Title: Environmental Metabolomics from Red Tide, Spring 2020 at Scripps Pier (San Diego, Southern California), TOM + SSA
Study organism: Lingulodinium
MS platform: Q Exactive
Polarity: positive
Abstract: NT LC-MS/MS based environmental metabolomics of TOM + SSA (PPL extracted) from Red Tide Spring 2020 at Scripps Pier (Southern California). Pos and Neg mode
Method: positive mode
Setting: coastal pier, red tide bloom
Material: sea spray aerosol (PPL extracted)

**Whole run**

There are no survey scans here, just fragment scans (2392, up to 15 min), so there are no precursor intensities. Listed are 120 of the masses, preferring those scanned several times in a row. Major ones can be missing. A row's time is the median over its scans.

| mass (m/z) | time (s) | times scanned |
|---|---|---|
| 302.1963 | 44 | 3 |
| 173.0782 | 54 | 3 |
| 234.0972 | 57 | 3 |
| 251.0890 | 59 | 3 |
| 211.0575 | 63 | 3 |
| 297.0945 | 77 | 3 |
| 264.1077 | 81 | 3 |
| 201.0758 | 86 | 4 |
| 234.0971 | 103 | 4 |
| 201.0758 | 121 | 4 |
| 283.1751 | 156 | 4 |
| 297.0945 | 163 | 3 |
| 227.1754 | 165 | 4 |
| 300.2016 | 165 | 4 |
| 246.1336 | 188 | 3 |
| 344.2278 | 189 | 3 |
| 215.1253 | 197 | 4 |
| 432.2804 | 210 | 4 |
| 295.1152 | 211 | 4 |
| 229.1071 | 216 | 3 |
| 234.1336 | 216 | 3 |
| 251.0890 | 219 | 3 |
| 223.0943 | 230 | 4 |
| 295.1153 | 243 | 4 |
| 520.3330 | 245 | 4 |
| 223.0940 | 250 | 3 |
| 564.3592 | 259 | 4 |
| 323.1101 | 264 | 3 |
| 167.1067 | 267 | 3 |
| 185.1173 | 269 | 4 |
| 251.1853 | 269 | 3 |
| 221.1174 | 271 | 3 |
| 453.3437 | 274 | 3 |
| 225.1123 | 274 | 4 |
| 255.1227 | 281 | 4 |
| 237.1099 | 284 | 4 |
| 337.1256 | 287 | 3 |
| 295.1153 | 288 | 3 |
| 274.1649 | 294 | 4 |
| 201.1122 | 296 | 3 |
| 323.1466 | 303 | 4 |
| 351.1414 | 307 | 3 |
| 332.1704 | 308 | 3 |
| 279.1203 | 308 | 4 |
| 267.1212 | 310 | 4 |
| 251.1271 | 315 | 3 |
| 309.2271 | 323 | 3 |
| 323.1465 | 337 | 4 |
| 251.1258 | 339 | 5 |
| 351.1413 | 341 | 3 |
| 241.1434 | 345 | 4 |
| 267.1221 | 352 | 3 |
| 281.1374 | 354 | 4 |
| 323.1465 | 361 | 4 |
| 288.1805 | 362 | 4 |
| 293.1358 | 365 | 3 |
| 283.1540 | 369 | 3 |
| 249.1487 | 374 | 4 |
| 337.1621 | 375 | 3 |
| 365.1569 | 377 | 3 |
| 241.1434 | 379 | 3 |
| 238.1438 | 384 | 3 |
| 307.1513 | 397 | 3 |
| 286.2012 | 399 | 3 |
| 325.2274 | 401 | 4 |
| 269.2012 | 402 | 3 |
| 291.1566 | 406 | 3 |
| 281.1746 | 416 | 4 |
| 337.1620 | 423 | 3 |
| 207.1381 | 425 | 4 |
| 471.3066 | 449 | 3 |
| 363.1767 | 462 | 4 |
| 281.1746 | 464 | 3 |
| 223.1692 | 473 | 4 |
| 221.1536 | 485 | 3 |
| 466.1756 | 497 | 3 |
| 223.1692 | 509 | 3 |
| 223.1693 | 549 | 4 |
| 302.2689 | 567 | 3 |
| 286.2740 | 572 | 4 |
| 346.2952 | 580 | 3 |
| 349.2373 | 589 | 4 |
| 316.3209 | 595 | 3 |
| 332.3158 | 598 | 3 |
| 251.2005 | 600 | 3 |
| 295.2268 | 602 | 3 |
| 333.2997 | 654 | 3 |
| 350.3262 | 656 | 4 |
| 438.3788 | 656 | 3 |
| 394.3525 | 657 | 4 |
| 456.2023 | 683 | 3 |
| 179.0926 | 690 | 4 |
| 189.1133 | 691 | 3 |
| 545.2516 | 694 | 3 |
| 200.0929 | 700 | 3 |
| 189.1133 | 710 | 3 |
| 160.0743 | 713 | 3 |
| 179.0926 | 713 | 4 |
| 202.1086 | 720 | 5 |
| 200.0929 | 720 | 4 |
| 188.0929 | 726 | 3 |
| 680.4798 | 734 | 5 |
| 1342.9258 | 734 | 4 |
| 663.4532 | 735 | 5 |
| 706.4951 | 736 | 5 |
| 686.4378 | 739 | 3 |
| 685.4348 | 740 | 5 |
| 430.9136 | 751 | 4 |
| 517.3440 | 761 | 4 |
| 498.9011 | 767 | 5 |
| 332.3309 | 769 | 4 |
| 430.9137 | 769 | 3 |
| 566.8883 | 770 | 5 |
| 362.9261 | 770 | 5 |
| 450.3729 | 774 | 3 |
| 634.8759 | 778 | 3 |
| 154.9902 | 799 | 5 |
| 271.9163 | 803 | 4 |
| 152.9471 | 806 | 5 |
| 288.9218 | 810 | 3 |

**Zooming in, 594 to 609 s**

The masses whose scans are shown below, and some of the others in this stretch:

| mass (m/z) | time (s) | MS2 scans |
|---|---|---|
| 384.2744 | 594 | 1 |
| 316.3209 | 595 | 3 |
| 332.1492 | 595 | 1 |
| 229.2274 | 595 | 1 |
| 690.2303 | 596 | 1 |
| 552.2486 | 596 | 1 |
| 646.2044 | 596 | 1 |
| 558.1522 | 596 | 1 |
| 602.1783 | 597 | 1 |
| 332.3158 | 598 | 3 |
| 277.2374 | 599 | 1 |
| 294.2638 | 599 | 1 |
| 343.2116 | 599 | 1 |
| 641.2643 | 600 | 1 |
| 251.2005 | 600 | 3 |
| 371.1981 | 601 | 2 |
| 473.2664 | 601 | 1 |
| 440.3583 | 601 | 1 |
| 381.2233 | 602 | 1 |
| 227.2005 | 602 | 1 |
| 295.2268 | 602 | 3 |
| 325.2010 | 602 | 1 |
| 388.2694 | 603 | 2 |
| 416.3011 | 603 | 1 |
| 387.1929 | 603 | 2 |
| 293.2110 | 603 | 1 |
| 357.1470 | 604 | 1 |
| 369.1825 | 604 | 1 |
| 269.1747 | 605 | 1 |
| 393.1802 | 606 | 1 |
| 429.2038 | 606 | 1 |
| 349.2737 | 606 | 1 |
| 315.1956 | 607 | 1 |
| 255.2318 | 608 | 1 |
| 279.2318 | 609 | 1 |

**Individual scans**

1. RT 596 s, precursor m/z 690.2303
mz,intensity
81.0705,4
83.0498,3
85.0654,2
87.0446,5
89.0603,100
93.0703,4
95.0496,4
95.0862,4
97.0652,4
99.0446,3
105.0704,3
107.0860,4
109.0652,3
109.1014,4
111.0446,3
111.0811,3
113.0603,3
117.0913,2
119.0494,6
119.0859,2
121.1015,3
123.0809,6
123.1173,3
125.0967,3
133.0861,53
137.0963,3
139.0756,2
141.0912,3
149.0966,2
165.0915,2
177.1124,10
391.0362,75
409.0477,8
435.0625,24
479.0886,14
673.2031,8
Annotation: By mass alone: 133.0861 C6H13O3+, 89.0603 C4H9O2+, 87.0446 C4H7O2+. Often a marker: 133.0861 (polyethylene glycol unit), 89.0603 (polyethylene glycol unit); isomers are possible.

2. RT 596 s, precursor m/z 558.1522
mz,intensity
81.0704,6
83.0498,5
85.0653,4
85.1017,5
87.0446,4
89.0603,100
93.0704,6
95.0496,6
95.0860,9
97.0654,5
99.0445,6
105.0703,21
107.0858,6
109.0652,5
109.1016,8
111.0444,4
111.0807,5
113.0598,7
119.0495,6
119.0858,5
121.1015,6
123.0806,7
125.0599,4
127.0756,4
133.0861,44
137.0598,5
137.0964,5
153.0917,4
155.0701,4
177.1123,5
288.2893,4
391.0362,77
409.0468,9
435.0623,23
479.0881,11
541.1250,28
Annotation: By mass alone: 133.0861 C6H13O3+, 119.0858 C9H11+, 113.0598 C6H9O2+, 109.1016 C8H13+, 109.0652 C7H9O+, 107.0858 C8H11+, 105.0703 C8H9+, 99.0445 C5H7O2+, 97.0654 C6H9O+, 95.0860 C7H11+, 95.0496 C6H7O+, 93.0704 C7H9+, 89.0603 C4H9O2+, 85.1017 C6H13+, 81.0704 C6H9+. Often a marker: 133.0861 (polyethylene glycol unit), 89.0603 (polyethylene glycol unit); isomers are possible.

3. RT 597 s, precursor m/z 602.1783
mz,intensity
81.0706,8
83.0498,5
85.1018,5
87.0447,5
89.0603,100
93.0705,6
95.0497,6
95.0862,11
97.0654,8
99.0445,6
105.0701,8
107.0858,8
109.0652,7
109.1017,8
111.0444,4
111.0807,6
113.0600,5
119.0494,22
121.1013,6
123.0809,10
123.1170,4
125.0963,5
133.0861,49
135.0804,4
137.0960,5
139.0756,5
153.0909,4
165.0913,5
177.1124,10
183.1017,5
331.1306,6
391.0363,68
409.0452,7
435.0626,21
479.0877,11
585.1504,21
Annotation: By mass alone: 133.0861 C6H13O3+, 125.0963 C8H13O+, 111.0807 C7H11O+, 109.1017 C8H13+, 109.0652 C7H9O+, 107.0858 C8H11+, 105.0701 C8H9+, 99.0445 C5H7O2+, 97.0654 C6H9O+, 95.0862 C7H11+, 95.0497 C6H7O+, 93.0705 C7H9+, 89.0603 C4H9O2+, 83.0498 C5H7O+, 81.0706 C6H9+. Often a marker: 133.0861 (polyethylene glycol unit), 89.0603 (polyethylene glycol unit); isomers are possible.

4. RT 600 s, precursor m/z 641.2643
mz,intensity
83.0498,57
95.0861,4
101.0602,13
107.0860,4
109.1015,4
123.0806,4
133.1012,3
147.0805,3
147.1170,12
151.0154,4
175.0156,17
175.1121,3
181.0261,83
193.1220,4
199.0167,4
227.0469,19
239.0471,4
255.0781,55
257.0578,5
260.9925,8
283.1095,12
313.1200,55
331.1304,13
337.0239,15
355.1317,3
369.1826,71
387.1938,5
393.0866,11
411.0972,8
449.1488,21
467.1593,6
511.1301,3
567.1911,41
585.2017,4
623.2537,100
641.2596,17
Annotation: Candidate ion formulas, none certain: C31H47O10P2+ 0.45. By mass alone: 147.1170 C11H15+, 101.0602 C5H9O2+, 83.0498 C5H7O+.

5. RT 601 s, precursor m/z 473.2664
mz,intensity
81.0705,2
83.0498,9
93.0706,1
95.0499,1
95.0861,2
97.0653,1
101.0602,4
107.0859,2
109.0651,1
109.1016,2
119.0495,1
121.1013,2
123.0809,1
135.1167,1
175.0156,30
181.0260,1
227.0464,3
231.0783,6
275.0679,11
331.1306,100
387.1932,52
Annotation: Candidate ion formulas, none certain: C24H42O7P+ 0.42. By mass alone: 83.0498 C5H7O+.

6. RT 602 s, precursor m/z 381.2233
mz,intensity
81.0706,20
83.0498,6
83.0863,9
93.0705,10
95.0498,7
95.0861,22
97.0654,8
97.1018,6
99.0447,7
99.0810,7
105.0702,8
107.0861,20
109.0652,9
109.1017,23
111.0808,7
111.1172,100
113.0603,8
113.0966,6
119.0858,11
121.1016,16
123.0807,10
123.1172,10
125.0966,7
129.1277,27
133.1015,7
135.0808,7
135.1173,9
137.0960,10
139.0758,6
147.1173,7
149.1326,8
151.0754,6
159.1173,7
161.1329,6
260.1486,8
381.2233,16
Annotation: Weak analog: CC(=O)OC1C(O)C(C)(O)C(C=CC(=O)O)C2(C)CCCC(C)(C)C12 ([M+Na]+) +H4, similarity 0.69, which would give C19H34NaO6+. Candidate ion formulas, none certain: C16H33N2O8+ 0.38. By mass alone: 161.1329 C12H17+, 159.1173 C12H15+, 149.1326 C11H17+, 147.1173 C11H15+, 135.1173 C10H15+, 133.1015 C10H13+, 129.1277 C8H17O+, 125.0966 C8H13O+, 123.1172 C9H15+, 119.0858 C9H11+, 113.0966 C7H13O+, 113.0603 C6H9O2+, 111.1172 C8H15+, 111.0808 C7H11O+, 109.1017 C8H13+, 109.0652 C7H9O+, 107.0861 C8H11+, 105.0702 C8H9+, 99.0810 C6H11O+, 99.0447 C5H7O2+, 97.1018 C7H13+, 97.0654 C6H9O+, 95.0861 C7H11+, 95.0498 C6H7O+, 93.0705 C7H9+, 83.0863 C6H11+, 83.0498 C5H7O+, 81.0706 C6H9+.

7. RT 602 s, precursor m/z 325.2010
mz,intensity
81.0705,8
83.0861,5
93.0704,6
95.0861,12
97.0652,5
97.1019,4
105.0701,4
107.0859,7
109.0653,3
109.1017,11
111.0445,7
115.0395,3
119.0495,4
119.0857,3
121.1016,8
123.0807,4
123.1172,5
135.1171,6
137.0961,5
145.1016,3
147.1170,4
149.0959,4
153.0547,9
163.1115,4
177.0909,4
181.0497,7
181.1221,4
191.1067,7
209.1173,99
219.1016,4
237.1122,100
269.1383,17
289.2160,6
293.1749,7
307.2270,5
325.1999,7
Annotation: Likely formula C18H28O5 ([M+H]+, ion C18H29O5+).
Annotated peaks:
  81.0705 C6H9+
  83.0861 C6H11+
  93.0704 C7H9+
  95.0861 C7H11+
  97.0652 C6H9O+
  107.0859 C8H11+
  109.1017 C8H13+
  111.0445 C6H7O2+
  123.1172 C9H15+
  135.1171 C10H15+ (C8H14O5 lost)
  137.0961 C9H13O+ (C9H16O4 lost)
  153.0547 C8H9O3+ (C10H20O2 lost)
  181.0497 C9H9O4+ (C9H20O lost)
  191.1067 C12H15O2+ (C6H14O3 lost)
  209.1173 C12H17O3+ (C6H12O2 lost)
  237.1122 C13H17O4+ (C5H12O lost)
  269.1383 C14H21O5+ (C4H8 lost)
  293.1749 C17H25O4+ (CH4O lost)
  325.1999 C18H29O5+ (precursor)

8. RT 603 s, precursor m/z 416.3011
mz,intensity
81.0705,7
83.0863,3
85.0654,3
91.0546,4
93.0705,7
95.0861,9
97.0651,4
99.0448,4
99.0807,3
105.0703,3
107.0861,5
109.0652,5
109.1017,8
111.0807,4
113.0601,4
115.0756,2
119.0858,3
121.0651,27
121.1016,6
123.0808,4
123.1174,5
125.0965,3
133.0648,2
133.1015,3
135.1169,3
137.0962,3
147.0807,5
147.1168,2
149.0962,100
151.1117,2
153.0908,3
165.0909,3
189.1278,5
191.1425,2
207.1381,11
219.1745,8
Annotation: Likely formula C22H38O6 ([M+NH4]+, ion C22H42NO6+).
Annotated peaks:
  81.0705 C6H9+
  93.0705 C7H9+
  95.0861 C7H11+
  107.0861 C8H11+
  109.0652 C7H9O+
  109.1017 C8H13+
  121.0651 C8H9O+
  123.1174 C9H15+
  147.0807 C10H11O+
  149.0962 C10H13O+
  189.1278 C13H17O+
  207.1381 C13H19O2+
  219.1745 C15H23O+

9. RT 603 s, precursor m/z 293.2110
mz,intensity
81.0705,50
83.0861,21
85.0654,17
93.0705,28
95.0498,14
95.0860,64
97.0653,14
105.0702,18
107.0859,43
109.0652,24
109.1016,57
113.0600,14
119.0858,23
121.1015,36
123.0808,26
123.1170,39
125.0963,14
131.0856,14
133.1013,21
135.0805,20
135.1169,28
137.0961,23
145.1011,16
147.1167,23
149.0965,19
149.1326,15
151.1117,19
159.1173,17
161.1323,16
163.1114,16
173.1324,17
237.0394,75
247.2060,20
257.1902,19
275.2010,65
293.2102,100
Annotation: Precursor loses H2O to 275.2010, 2 H2O to 257.1902, CH2O2 to 247.2060. By mass alone: 159.1173 C12H15+, 149.1326 C11H17+, 149.0965 C10H13O+, 147.1167 C11H15+, 135.1169 C10H15+, 133.1013 C10H13+, 131.0856 C10H11+, 125.0963 C8H13O+, 123.1170 C9H15+, 119.0858 C9H11+, 113.0600 C6H9O2+, 109.1016 C8H13+, 109.0652 C7H9O+, 107.0859 C8H11+, 105.0702 C8H9+, 97.0653 C6H9O+, 95.0860 C7H11+, 95.0498 C6H7O+, 93.0705 C7H9+, 85.0654 C5H9O+, 83.0861 C6H11+, 81.0705 C6H9+.

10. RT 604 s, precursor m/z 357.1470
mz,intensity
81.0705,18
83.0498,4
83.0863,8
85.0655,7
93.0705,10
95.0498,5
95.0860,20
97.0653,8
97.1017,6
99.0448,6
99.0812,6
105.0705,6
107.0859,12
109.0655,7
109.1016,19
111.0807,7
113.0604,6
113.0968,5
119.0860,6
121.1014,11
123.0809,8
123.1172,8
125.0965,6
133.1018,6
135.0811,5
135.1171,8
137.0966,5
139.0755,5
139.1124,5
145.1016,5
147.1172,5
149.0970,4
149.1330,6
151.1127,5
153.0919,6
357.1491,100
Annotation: By mass alone: 153.0919 C9H13O2+, 151.1127 C10H15O+, 149.1330 C11H17+, 149.0970 C10H13O+, 147.1172 C11H15+, 145.1016 C11H13+, 139.1124 C9H15O+, 137.0966 C9H13O+, 135.1171 C10H15+, 133.1018 C10H13+, 125.0965 C8H13O+, 123.1172 C9H15+, 119.0860 C9H11+, 113.0968 C7H13O+, 113.0604 C6H9O2+, 111.0807 C7H11O+, 109.1016 C8H13+, 109.0655 C7H9O+, 107.0859 C8H11+, 105.0705 C8H9+, 99.0812 C6H11O+, 99.0448 C5H7O2+, 97.1017 C7H13+, 97.0653 C6H9O+, 95.0860 C7H11+, 95.0498 C6H7O+, 93.0705 C7H9+, 85.0655 C5H9O+, 83.0863 C6H11+, 83.0498 C5H7O+, 81.0705 C6H9+.

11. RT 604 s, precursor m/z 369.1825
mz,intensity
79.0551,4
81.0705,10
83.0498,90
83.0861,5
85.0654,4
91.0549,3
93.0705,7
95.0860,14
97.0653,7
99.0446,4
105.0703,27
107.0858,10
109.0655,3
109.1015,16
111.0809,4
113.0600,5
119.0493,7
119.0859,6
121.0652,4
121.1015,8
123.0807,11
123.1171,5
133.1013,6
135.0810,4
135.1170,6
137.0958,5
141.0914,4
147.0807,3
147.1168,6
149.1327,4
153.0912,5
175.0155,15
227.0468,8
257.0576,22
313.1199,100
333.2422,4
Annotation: Candidate ion formulas, none certain: C19H30O5P+ 0.74; C24H26NaO2+ 0.10. Top candidate: [M+H]+ of C19H29O5P. Assuming C19H30O5P+: assigned product ions: 313.1199 C15H22O5P+, 257.0576 C11H14O5P+, 227.0468 C10H12O4P+, 175.0155 C6H8O4P+, 153.0912 C9H13O2+, 147.1168 C11H15+, 137.0958 C9H13O+, 135.1170 C10H15+, 133.1013 C10H13+, 123.1171 C9H15+, 119.0859 C9H11+, 119.0493 C8H7O+, 113.0600 C6H9O2+, 111.0809 C7H11O+, 109.1015 C8H13+, 107.0858 C8H11+, 105.0703 C8H9+, 97.0653 C6H9O+, 95.0860 C7H11+, 93.0705 C7H9+, 83.0861 C6H11+, 83.0498 C5H7O+, 81.0705 C6H9+. Precursor loses C4H8 to 313.1199.

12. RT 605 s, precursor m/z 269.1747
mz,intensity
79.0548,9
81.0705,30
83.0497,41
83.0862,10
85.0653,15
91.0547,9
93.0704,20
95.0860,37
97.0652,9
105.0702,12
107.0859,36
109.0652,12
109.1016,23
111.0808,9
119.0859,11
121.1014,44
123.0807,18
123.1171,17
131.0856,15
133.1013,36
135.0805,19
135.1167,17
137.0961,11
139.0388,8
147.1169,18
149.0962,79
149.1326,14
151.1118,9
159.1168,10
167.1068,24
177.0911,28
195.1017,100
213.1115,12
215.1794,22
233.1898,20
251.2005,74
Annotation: Likely formula C15H24O4 ([M+H]+, ion C15H25O4+).
Annotated peaks:
  79.0548 C6H7+ (C9H18O4 lost)
  81.0705 C6H9+ (C9H16O4 lost)
  83.0497 C5H7O+ (C10H18O3 lost)
  83.0862 C6H11+ (C9H14O4 lost)
  85.0653 C5H9O+ (C10H16O3 lost)
  91.0547 C7H7+ (C8H18O4 lost)
  93.0704 C7H9+ (C8H16O4 lost)
  95.0860 C7H11+ (C8H14O4 lost)
  97.0652 C6H9O+ (C9H16O3 lost)
  105.0702 C8H9+ (C7H16O4 lost)
  107.0859 C8H11+ (C7H14O4 lost)
  109.0652 C7H9O+ (C8H16O3 lost)
  109.1016 C8H13+ (C7H12O4 lost)
  111.0808 C7H11O+ (C8H14O3 lost)
  119.0859 C9H11+ (C6H14O4 lost)
  123.1171 C9H15+ (C6H10O4 lost)
  131.0856 C10H11+
  133.1013 C10H13+ (C5H12O4 lost)
  135.1167 C10H15+ (C5H10O4 lost)
  137.0961 C9H13O+ (C6H12O3 lost)
  139.0388 C7H7O3+ (C8H18O lost)
  147.1169 C11H15+ (C4H10O4 lost)
  149.0962 C10H13O+ (C5H12O3 lost)
  149.1326 C11H17+ (C4H8O4 lost)
  151.1118 C10H15O+ (C5H10O3 lost)
  159.1168 C12H15+
  167.1068 C10H15O2+ (C5H10O2 lost)
  195.1017 C11H15O3+ (C4H10O lost)

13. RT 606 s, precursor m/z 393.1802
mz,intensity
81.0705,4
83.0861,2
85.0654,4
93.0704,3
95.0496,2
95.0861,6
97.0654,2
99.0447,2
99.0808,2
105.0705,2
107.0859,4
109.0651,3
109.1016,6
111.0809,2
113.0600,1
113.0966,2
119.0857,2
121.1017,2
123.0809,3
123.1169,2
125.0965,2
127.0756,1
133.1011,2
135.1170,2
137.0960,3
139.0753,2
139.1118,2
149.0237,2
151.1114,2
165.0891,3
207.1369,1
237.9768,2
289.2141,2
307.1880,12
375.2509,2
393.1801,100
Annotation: Ion formula probably C21H26N2NaO4+. Another ion of the same compound would help confirm this.
Annotated peaks:
  81.0705 C6H9+
  83.0861 C6H11+
  85.0654 C5H9O+
  93.0704 C7H9+
  95.0496 C6H7O+
  95.0861 C7H11+
  97.0654 C6H9O+
  99.0447 C5H7O2+
  99.0808 C6H11O+
  105.0705 C8H9+
  107.0859 C8H11+
  109.0651 C7H9O+
  109.1016 C8H13+
  111.0809 C7H11O+
  113.0600 C6H9O2+
  113.0966 C7H13O+
  119.0857 C9H11+
  123.1169 C9H15+
  125.0965 C8H13O+
  127.0756 C7H11O2+
  133.1011 C10H13+
  135.1170 C10H15+
  137.0960 C9H13O+
  139.0753 C8H11O2+
  139.1118 C9H15O+
  149.0237 C8H5O3+
  151.1114 C10H15O+
  165.0891 C8H14NaO2+
  207.1369 C11H20NaO2+ (C10H6N2O2 lost)
  393.1801 C21H26N2NaO4+ (precursor)

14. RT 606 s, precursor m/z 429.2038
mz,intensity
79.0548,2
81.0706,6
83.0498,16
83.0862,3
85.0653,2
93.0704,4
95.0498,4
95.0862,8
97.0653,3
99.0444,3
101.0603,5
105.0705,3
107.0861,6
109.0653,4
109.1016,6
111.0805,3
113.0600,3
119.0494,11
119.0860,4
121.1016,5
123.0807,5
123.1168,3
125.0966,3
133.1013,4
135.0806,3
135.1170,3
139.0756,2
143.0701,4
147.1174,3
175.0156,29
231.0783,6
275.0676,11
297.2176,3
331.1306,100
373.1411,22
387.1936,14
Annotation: Candidate ion formulas, none certain: C21H34O7P+ 0.74; C26H30NaO4+ 0.14. Top candidate: [M+H]+ of C21H33O7P. Assuming C21H34O7P+: fragment formulas: 387.1936 C19H32O6P+, 373.1411 C17H26O7P+, 331.1306 C15H24O6P+, 231.0783 C10H16O4P+, 175.0156 C6H8O4P+, 119.0860 C9H11+, 119.0494 C8H7O+, 109.1016 C8H13+, 109.0653 C7H9O+, 107.0861 C8H11+, 101.0603 C5H9O2+, 95.0862 C7H11+, 95.0498 C6H7O+, 83.0498 C5H7O+, 81.0706 C6H9+. Precursor loses C2H2O to 387.1936.

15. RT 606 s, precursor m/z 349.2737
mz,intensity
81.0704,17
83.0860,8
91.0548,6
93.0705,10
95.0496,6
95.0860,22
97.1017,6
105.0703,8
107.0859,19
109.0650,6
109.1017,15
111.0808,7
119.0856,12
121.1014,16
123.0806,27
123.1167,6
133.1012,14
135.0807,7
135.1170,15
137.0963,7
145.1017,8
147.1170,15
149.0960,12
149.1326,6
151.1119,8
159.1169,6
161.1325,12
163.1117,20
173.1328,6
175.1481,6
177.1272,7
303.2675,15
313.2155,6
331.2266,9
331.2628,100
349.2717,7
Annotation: The ion is C22H37O3+.
Candidates for C22H36O3 [M+H]+, with the chance of each:
  6% CC=Cc1oc(CCCCCCCCCCCCC(=O)O)c(C)c1C (in silico)
  6% CCCC=Cc1oc(CCCCCCCCCCC(=O)O)c(C)c1C
  88% other
Annotated peaks:
  81.0704 C6H9+
  83.0860 C6H11+
  91.0548 C7H7+
  93.0705 C7H9+
  95.0496 C6H7O+
  95.0860 C7H11+
  97.1017 C7H13+
  105.0703 C8H9+
  107.0859 C8H11+
  109.0650 C7H9O+
  109.1017 C8H13+
  111.0808 C7H11O+
  119.0856 C9H11+
  123.1167 C9H15+
  133.1012 C10H13+
  135.1170 C10H15+
  137.0963 C9H13O+
  145.1017 C11H13+
  147.1170 C11H15+
  149.0960 C10H13O+
  149.1326 C11H17+
  151.1119 C10H15O+ (C12H22O2 lost)
  159.1169 C12H15+ (C10H22O3 lost)
  161.1325 C12H17+ (C10H20O3 lost)
  163.1117 C11H15O+ (C11H22O2 lost)
  173.1328 C13H17+ (C9H20O3 lost)
  175.1481 C13H19+ (C9H18O3 lost)
  177.1272 C12H17O+ (C10H20O2 lost)
  349.2717 C22H37O3+ (precursor)

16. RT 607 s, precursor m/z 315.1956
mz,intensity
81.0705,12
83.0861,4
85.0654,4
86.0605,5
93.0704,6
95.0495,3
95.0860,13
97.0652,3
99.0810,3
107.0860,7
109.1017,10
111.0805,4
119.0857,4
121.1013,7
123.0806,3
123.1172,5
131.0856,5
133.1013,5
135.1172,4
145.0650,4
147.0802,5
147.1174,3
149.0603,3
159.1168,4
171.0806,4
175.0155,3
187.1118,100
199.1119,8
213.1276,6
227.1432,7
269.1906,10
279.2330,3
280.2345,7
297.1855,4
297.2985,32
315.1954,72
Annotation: [M+H]+ of C20H26O3; a weak lead is CC(C)c1ccc2c(c1)C(=O)CC1C(C)(C(=O)O)CCCC21C or something close to it. Likely class: Prenol lipids.
Candidates for C20H26O3 [M+H]+, with the chance of each:
  34% CC(C)c1ccc2c(c1)C(=O)CC1C(C)(C(=O)O)CCCC21C
  13% CC(C)c1ccc2c(c1)C(=O)CC1C(C)(OC=O)CCCC21C
  4% CC(C)c1ccc2c(c1)C(=O)CC1(C)C(C(=O)O)CCCC21C
  4% 12-Oxograndiflorenic acid, C=C1CC23CCC4C(C)(C(=O)O)CCCC4(C)C2=CC(=O)C1C3
  45% other
Annotated peaks:
  81.0705 C6H9+
  93.0704 C7H9+
  95.0860 C7H11+
  107.0860 C8H11+
  109.1017 C8H13+
  123.1172 C9H15+ (C11H12O3 lost)
  131.0856 C10H11+ (C10H16O3 lost)
  133.1013 C10H13+ (C10H14O3 lost)
  135.1172 C10H15+ (C10H12O3 lost)
  145.0650 C10H9O+ (C10H18O2 lost)
  147.0802 C10H11O+ (C10H16O2 lost)
  159.1168 C12H15+ (C8H12O3 lost)
  171.0806 C12H11O+ (C8H16O2 lost)
  187.1118 C13H15O+ (C7H12O2 lost)
  199.1119 C14H15O+ (C6H12O2 lost)
  213.1276 C15H17O+ (C5H10O2 lost)
  227.1432 C16H19O+ (C4H8O2 lost)
  269.1906 C19H25O+ (CH2O2 lost)
  315.1954 C20H27O3+ (precursor)

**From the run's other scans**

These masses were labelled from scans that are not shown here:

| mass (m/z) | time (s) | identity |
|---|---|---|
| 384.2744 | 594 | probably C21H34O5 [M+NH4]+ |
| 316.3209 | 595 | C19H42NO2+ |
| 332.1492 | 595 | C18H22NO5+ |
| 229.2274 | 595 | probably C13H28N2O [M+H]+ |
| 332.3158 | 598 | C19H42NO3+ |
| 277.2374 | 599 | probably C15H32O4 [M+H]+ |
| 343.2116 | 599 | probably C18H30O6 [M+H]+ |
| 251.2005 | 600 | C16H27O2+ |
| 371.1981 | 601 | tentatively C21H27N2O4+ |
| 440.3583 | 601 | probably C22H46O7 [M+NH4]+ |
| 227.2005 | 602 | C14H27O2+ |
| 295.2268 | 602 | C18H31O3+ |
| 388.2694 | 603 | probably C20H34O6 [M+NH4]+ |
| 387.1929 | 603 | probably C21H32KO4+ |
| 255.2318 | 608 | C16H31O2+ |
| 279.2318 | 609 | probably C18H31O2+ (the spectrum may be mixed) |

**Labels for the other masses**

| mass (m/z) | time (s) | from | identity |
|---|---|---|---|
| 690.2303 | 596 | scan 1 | not assigned |
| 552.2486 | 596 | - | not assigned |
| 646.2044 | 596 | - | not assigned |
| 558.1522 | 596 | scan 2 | not assigned |
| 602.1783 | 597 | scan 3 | not assigned |
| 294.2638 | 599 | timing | probably [M+NH4]+ of the molecule that gives 277.2374 (C15H32O4) |
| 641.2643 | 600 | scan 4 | not assigned |
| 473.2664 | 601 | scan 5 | not assigned |
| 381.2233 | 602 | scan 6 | not assigned |
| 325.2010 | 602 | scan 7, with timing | probably [M+H-H2O]+ of the molecule that gives 343.2116 (C18H30O6) |
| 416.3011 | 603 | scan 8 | probably C22H38O6 [M+NH4]+ |
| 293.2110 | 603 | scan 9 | not assigned |
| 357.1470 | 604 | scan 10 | not assigned |
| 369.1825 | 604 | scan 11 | not assigned |
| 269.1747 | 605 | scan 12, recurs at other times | probably C15H24O4 [M+H]+ (perhaps background, or a peak's tail) |
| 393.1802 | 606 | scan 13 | tentatively C21H26N2NaO4+ |
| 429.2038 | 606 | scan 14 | not assigned |
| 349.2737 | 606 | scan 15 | C22H37O3+ |
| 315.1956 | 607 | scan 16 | tentatively CC(C)c1ccc2c(c1)C(=O)CC1C(C)(C(=O)O)CCCC21C or an isomer, C20H26O3 [M+H]+ |

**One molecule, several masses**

- At 599 s, 2 masses probably come from one molecule, C15H32O4: 277.2374 [M+H]+ and 294.2638 [M+NH4]+.
- At 599 s, 2 masses probably come from one molecule, C18H30O6: 343.2116 [M+H]+ and 325.2010 [M+H-H2O]+.